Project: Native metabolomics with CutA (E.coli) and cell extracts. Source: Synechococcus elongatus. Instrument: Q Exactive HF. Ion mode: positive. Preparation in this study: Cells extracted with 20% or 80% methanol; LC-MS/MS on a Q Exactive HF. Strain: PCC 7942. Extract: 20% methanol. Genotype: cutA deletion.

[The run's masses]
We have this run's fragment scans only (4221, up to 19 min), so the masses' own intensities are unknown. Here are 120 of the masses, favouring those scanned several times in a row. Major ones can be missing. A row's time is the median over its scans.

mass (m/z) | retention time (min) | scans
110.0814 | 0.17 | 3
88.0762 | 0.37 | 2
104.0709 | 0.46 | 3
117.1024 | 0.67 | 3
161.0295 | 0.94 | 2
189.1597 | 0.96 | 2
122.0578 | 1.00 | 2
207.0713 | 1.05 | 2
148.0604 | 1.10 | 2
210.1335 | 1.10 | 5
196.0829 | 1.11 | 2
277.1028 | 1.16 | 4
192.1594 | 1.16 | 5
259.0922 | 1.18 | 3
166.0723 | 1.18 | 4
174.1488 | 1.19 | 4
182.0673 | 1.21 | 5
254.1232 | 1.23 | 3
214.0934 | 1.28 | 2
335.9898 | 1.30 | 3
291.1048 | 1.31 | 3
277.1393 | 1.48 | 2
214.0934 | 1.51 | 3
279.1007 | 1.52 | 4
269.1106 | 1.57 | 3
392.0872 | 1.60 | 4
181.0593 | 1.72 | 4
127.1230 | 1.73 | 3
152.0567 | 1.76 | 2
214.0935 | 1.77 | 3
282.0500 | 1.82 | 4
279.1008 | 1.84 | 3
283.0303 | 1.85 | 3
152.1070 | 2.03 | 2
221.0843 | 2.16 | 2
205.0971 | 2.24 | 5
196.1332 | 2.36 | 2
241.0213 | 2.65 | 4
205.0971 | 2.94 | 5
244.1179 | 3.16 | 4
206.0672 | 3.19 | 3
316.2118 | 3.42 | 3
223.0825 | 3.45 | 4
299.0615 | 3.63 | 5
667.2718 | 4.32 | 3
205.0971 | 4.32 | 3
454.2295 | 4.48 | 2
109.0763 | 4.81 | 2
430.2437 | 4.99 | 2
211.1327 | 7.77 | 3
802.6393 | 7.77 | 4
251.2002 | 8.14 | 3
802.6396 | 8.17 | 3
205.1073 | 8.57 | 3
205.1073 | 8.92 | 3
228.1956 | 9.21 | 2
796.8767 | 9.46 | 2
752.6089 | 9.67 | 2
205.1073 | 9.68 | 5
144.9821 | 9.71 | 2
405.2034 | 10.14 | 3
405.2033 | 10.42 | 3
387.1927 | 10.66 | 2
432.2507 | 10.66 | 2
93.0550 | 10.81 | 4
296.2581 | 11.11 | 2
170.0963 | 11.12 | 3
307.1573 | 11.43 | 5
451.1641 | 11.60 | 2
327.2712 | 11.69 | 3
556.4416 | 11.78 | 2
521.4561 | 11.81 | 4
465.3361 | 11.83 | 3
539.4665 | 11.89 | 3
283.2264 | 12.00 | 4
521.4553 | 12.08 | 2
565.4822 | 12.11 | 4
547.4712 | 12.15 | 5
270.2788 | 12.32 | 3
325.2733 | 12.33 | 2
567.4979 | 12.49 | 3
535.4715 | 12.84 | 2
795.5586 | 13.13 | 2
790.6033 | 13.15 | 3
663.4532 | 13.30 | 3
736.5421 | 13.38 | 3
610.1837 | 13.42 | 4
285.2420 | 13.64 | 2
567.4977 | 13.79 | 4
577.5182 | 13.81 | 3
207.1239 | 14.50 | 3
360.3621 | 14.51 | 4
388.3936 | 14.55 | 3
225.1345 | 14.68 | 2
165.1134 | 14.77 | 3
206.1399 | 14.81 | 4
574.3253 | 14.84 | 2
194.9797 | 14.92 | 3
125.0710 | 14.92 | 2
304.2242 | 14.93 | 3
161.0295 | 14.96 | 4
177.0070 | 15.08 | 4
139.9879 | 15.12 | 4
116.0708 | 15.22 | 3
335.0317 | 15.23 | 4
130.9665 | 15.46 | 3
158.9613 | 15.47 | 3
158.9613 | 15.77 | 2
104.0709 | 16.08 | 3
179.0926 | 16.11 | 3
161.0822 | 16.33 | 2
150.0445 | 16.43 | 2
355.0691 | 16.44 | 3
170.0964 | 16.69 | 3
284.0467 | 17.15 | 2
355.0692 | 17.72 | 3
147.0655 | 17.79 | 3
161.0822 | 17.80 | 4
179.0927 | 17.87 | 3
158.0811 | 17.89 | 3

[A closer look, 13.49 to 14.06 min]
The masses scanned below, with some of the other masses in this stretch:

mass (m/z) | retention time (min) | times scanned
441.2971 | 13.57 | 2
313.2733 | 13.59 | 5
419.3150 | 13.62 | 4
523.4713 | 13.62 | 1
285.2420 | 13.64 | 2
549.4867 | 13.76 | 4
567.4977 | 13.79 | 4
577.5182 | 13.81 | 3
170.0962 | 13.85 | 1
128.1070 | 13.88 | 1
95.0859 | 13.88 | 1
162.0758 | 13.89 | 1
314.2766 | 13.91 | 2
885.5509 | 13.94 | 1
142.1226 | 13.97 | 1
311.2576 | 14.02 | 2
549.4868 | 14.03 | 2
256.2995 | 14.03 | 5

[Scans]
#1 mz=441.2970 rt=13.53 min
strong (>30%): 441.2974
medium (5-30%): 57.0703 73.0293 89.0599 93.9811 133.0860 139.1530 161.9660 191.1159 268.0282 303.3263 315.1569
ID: Tentative composition C26H42NaO4+.

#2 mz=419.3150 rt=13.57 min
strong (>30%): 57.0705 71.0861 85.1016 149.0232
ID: Small ions: 149.0232 C8H5O3+, 85.1016 C6H13+, 71.0861 C5H11+. Often a marker: 149.0232 (phthalate); isomers are possible.

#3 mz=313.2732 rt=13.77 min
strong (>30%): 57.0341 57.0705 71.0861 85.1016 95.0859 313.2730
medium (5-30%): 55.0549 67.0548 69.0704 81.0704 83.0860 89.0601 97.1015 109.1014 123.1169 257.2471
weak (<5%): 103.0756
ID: Probably MG 16:0, C19H38O4, as [M+H-H2O]+.
Fragment ions: 55.0549 = C4H7+; 57.0341 = C3H5O+; 57.0705 = C4H9+; 67.0548 = C5H7+; 69.0704 = C5H9+; 71.0861 = C5H11+; 81.0704 = C6H9+; 83.0860 = C6H11+; 85.1016 = C6H13+; 95.0859 = C7H11+; 97.1015 = C7H13+; 103.0756 = C5H11O2+; 109.1014 = C8H13+; 123.1169 = C9H15+; 257.2471 = C16H33O2+ (loss of C3H4O); 313.2730 = C19H37O3+ (precursor)

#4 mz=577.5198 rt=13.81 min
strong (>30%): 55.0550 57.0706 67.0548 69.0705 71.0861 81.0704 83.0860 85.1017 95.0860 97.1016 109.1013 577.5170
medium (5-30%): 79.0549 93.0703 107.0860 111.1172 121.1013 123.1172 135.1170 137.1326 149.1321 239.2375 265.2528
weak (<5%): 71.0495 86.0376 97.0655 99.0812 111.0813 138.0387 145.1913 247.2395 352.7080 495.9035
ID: Ion formula C37H69O4+; adduct and structure open.
Fragment ions: 55.0550 = C4H7+; 57.0706 = C4H9+; 67.0548 = C5H7+; 69.0705 = C5H9+; 71.0861 = C5H11+; 79.0549 = C6H7+; 81.0704 = C6H9+; 83.0860 = C6H11+; 85.1017 = C6H13+; 93.0703 = C7H9+; 95.0860 = C7H11+; 97.0655 = C6H9O+; 97.1016 = C7H13+; 107.0860 = C8H11+; 109.1013 = C8H13+; 111.0813 = C7H11O+; 111.1172 = C8H15+; 121.1013 = C9H13+; 123.1172 = C9H15+; 135.1170 = C10H15+; 137.1326 = C10H17+; 149.1321 = C11H17+; 239.2375 = C16H31O+; 265.2528 = C18H33O+; 577.5170 = C37H69O4+ (precursor)

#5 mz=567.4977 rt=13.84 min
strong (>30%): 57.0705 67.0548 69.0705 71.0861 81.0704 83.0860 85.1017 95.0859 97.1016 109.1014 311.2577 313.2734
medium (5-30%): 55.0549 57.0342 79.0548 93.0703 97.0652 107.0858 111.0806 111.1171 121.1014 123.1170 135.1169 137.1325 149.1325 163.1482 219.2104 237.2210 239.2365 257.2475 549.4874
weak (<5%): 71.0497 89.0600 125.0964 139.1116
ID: Ion C35H67O5+, likely [M+H]+ of C35H66O5; structure open. Class: Glycerolipids.
Fragment ions: 55.0549 = C4H7+; 57.0342 = C3H5O+; 57.0705 = C4H9+; 67.0548 = C5H7+; 69.0705 = C5H9+; 71.0861 = C5H11+; 79.0548 = C6H7+; 81.0704 = C6H9+; 83.0860 = C6H11+; 85.1017 = C6H13+; 93.0703 = C7H9+; 95.0859 = C7H11+; 97.0652 = C6H9O+; 97.1016 = C7H13+; 107.0858 = C8H11+; 109.1014 = C8H13+; 111.0806 = C7H11O+; 111.1171 = C8H15+; 121.1014 = C9H13+; 123.1170 = C9H15+; 135.1169 = C10H15+; 137.1325 = C10H17+; 139.1116 = C9H15O+; 149.1325 = C11H17+; 163.1482 = C12H19+; 219.2104 = C16H27+; 237.2210 = C16H29O+; 239.2365 = C16H31O+; 257.2475 = C16H33O2+; 311.2577 = C19H35O3+; 313.2734 = C19H37O3+; 549.4874 = C35H65O4+ (loss of H2O)

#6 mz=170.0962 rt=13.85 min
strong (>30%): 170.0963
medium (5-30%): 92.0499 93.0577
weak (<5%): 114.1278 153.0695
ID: Ion formula C12H12N+; adduct and structure open.
Fragment ions: 92.0499 = C6H6N+ (loss of C6H6); 93.0577 = C6H7N+•; 153.0695 = C12H9+ (loss of NH3); 170.0963 = C12H12N+ (precursor)

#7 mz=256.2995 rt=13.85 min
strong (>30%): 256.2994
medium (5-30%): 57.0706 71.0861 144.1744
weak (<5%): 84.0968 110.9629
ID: Ion formula C17H38N+; adduct and structure open.
Fragment ions: 57.0706 = C4H9+; 71.0861 = C5H11+; 144.1744 = C9H22N+; 256.2994 = C17H38N+ (precursor)

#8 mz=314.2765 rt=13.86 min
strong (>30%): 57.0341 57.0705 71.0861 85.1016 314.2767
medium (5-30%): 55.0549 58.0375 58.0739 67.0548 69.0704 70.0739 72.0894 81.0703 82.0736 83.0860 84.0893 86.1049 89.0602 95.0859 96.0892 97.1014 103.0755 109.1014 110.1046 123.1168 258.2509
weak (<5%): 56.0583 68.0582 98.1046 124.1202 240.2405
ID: Small ions: 109.1014 C8H13+, 103.0755 C5H11O2+, 97.1014 C7H13+, 95.0859 C7H11+, 89.0602 C4H9O2+, 85.1016 C6H13+, 83.0860 C6H11+, 81.0703 C6H9+, 71.0861 C5H11+, 69.0704 C5H9+, 67.0548 C5H7+.

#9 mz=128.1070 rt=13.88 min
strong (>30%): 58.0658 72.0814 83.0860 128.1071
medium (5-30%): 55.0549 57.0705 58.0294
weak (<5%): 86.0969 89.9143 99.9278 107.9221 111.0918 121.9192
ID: Ion C7H14NO+, likely [M+H]+ of C7H13NO; structure open.
Fragment ions: 55.0549 = C4H7+ (loss of C3H7NO); 57.0705 = C4H9+ (loss of C3H5NO); 58.0294 = C2H4NO+ (loss of C5H10); 58.0658 = C3H8N+ (loss of C4H6O); 72.0814 = C4H10N+ (loss of C3H4O); 83.0860 = C6H11+ (loss of CH3NO); 86.0969 = C5H12N+ (loss of C2H2O); 128.1071 = C7H14NO+ (precursor)

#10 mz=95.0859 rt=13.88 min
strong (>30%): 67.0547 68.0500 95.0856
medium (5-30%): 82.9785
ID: Ion formula C7H11+; adduct and structure open. May be an in-source fragment.

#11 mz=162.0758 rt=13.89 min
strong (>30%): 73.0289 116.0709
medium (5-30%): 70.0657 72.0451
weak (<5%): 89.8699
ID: Ion formula C6H12NO4+; adduct and structure open.
Fragment ions: 70.0657 = C4H8N+ (loss of C2H4O4); 72.0451 = C3H6NO+ (loss of C3H6O3); 73.0289 = C3H5O2+ (loss of C3H7NO2); 116.0709 = C5H10NO2+ (loss of CH2O2)

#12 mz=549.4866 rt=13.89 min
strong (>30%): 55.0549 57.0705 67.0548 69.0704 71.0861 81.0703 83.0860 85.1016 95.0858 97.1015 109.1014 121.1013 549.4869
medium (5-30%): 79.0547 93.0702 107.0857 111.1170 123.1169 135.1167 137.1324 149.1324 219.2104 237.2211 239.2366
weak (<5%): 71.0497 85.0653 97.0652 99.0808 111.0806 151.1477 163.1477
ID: Ion C35H65O4+, likely [M+H-H2O]+ of C35H66O5; structure open.
Fragment ions: 55.0549 = C4H7+; 57.0705 = C4H9+; 67.0548 = C5H7+; 69.0704 = C5H9+; 71.0497 = C4H7O+; 71.0861 = C5H11+; 79.0547 = C6H7+; 81.0703 = C6H9+; 83.0860 = C6H11+; 85.0653 = C5H9O+; 85.1016 = C6H13+; 93.0702 = C7H9+; 95.0858 = C7H11+; 97.0652 = C6H9O+; 97.1015 = C7H13+; 107.0857 = C8H11+; 109.1014 = C8H13+; 111.0806 = C7H11O+; 111.1170 = C8H15+; 121.1013 = C9H13+; 123.1169 = C9H15+; 135.1167 = C10H15+; 137.1324 = C10H17+; 149.1324 = C11H17+; 219.2104 = C16H27+; 237.2211 = C16H29O+; 239.2366 = C16H31O+; 549.4869 = C35H65O4+ (precursor)

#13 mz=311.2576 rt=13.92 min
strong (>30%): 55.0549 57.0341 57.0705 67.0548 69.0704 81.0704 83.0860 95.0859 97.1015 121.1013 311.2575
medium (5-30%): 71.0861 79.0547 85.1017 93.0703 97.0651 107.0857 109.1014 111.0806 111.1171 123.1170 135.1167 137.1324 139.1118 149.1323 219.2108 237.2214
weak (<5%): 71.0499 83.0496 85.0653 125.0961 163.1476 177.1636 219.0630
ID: Ion formula C19H35O3+; adduct and structure open. Class: Glycerolipids. May be an in-source fragment.
Fragment ions: 55.0549 = C4H7+; 57.0341 = C3H5O+; 57.0705 = C4H9+; 67.0548 = C5H7+; 69.0704 = C5H9+; 71.0861 = C5H11+; 79.0547 = C6H7+; 81.0704 = C6H9+; 83.0860 = C6H11+; 85.1017 = C6H13+; 93.0703 = C7H9+; 95.0859 = C7H11+; 97.0651 = C6H9O+; 97.1015 = C7H13+; 107.0857 = C8H11+; 109.1014 = C8H13+; 111.0806 = C7H11O+; 111.1171 = C8H15+; 121.1013 = C9H13+; 123.1170 = C9H15+; 125.0961 = C8H13O+; 135.1167 = C10H15+; 137.1324 = C10H17+; 139.1118 = C9H15O+; 149.1323 = C11H17+; 163.1476 = C12H19+; 219.2108 = C16H27+ (loss of C3H8O3); 237.2214 = C16H29O+ (loss of C3H6O2); 311.2575 = C19H35O3+ (precursor)

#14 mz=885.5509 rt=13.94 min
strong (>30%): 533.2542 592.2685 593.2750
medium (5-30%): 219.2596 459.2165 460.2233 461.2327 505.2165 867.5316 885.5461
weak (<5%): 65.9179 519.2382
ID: Ion C55H73N4O6+, likely [M+H]+ of C55H72N4O6; structure open. Class: Tetrapyrroles and derivatives.
Fragment ions: 459.2165 = C29H31O5+; 460.2233 = C27H30N3O4+; 461.2327 = C29H33O5+; 533.2542 = C33H33N4O3+; 593.2750 = C35H37N4O5+; 885.5461 = C55H73N4O6+ (precursor)

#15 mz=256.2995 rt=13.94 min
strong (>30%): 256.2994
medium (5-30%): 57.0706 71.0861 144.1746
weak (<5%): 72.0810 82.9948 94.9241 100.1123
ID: Ion formula C17H38N+; adduct and structure open.
Fragment ions: 57.0706 = C4H9+; 71.0861 = C5H11+; 72.0810 = C4H10N+; 100.1123 = C6H14N+; 144.1746 = C9H22N+; 256.2994 = C17H38N+ (precursor)

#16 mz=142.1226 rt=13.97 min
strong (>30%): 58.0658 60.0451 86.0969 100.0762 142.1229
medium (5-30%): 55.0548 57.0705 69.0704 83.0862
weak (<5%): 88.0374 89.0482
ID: Ion formula C8H16NO+; adduct and structure open.
Fragment ions: 55.0548 = C4H7+ (loss of C4H9NO); 57.0705 = C4H9+ (loss of C4H7NO); 58.0658 = C3H8N+ (loss of C5H8O); 60.0451 = C2H6NO+ (loss of C6H10); 69.0704 = C5H9+ (loss of C3H7NO); 83.0862 = C6H11+ (loss of C2H5NO); 86.0969 = C5H12N+ (loss of C3H4O); 100.0762 = C5H10NO+ (loss of C3H6); 142.1229 = C8H16NO+ (precursor)
Candidates for C8H15NO [M+H]+, with the chance of each: N-(2-methylpent-4-en-2-yl)acetamide, C=CCC(C)(C)NC(C)=O (0.14); other (0.86)

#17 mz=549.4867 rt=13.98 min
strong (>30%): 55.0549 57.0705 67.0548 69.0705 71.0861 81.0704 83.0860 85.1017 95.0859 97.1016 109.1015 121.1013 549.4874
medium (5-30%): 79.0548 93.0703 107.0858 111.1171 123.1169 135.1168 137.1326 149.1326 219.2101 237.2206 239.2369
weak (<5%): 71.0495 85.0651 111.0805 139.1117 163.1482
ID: Ion C35H65O4+, likely [M+H-H2O]+ of C35H66O5; structure open.
Fragment ions: 55.0549 = C4H7+; 57.0705 = C4H9+; 67.0548 = C5H7+; 69.0705 = C5H9+; 71.0861 = C5H11+; 79.0548 = C6H7+; 81.0704 = C6H9+; 83.0860 = C6H11+; 85.1017 = C6H13+; 93.0703 = C7H9+; 95.0859 = C7H11+; 97.1016 = C7H13+; 107.0858 = C8H11+; 109.1015 = C8H13+; 111.1171 = C8H15+; 121.1013 = C9H13+; 123.1169 = C9H15+; 135.1168 = C10H15+; 137.1326 = C10H17+; 149.1326 = C11H17+; 163.1482 = C12H19+; 219.2101 = C16H27+; 239.2369 = C16H31O+; 549.4874 = C35H65O4+ (precursor)

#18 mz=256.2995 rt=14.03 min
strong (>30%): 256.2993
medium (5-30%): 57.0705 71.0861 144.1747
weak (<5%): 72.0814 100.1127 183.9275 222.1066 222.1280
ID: Ion formula C17H38N+; adduct and structure open. Class: Organonitrogen compounds.
Fragment ions: 57.0705 = C4H9+; 71.0861 = C5H11+; 72.0814 = C4H10N+; 100.1127 = C6H14N+; 144.1747 = C9H22N+; 256.2993 = C17H38N+ (precursor)

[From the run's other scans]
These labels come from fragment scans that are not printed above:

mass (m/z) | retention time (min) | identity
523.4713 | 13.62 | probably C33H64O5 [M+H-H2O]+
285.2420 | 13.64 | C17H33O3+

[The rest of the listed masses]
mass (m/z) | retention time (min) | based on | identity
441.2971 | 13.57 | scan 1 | tentatively C26H42NaO4+
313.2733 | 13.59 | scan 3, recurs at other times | likely MG 16:0, C19H38O4 [M+H-H2O]+ (perhaps background, or a peak's tail)
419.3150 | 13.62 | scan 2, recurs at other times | unlabelled (perhaps background, or a peak's tail)
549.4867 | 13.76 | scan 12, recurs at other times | probably C35H66O5 [M+H-H2O]+ (perhaps background, or a peak's tail)
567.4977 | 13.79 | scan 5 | probably C35H66O5 [M+H]+
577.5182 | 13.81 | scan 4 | C37H69O4+
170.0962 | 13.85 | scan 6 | C12H12N+
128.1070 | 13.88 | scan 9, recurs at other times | probably C7H13NO [M+H]+ (perhaps background, or a peak's tail)
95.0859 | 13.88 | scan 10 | probably C7H11+
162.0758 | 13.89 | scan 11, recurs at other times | C6H12NO4+ (perhaps background, or a peak's tail)
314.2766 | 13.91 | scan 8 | unlabelled
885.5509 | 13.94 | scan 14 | probably C55H72N4O6 [M+H]+
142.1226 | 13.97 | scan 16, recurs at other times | C8H16NO+ (perhaps background, or a peak's tail)
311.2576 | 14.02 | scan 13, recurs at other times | C19H35O3+ (perhaps background, or a peak's tail)
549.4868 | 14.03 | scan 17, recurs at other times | probably C35H66O5 [M+H-H2O]+ (perhaps background, or a peak's tail)
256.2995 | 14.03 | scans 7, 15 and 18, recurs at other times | C17H38N+ (perhaps background, or a peak's tail)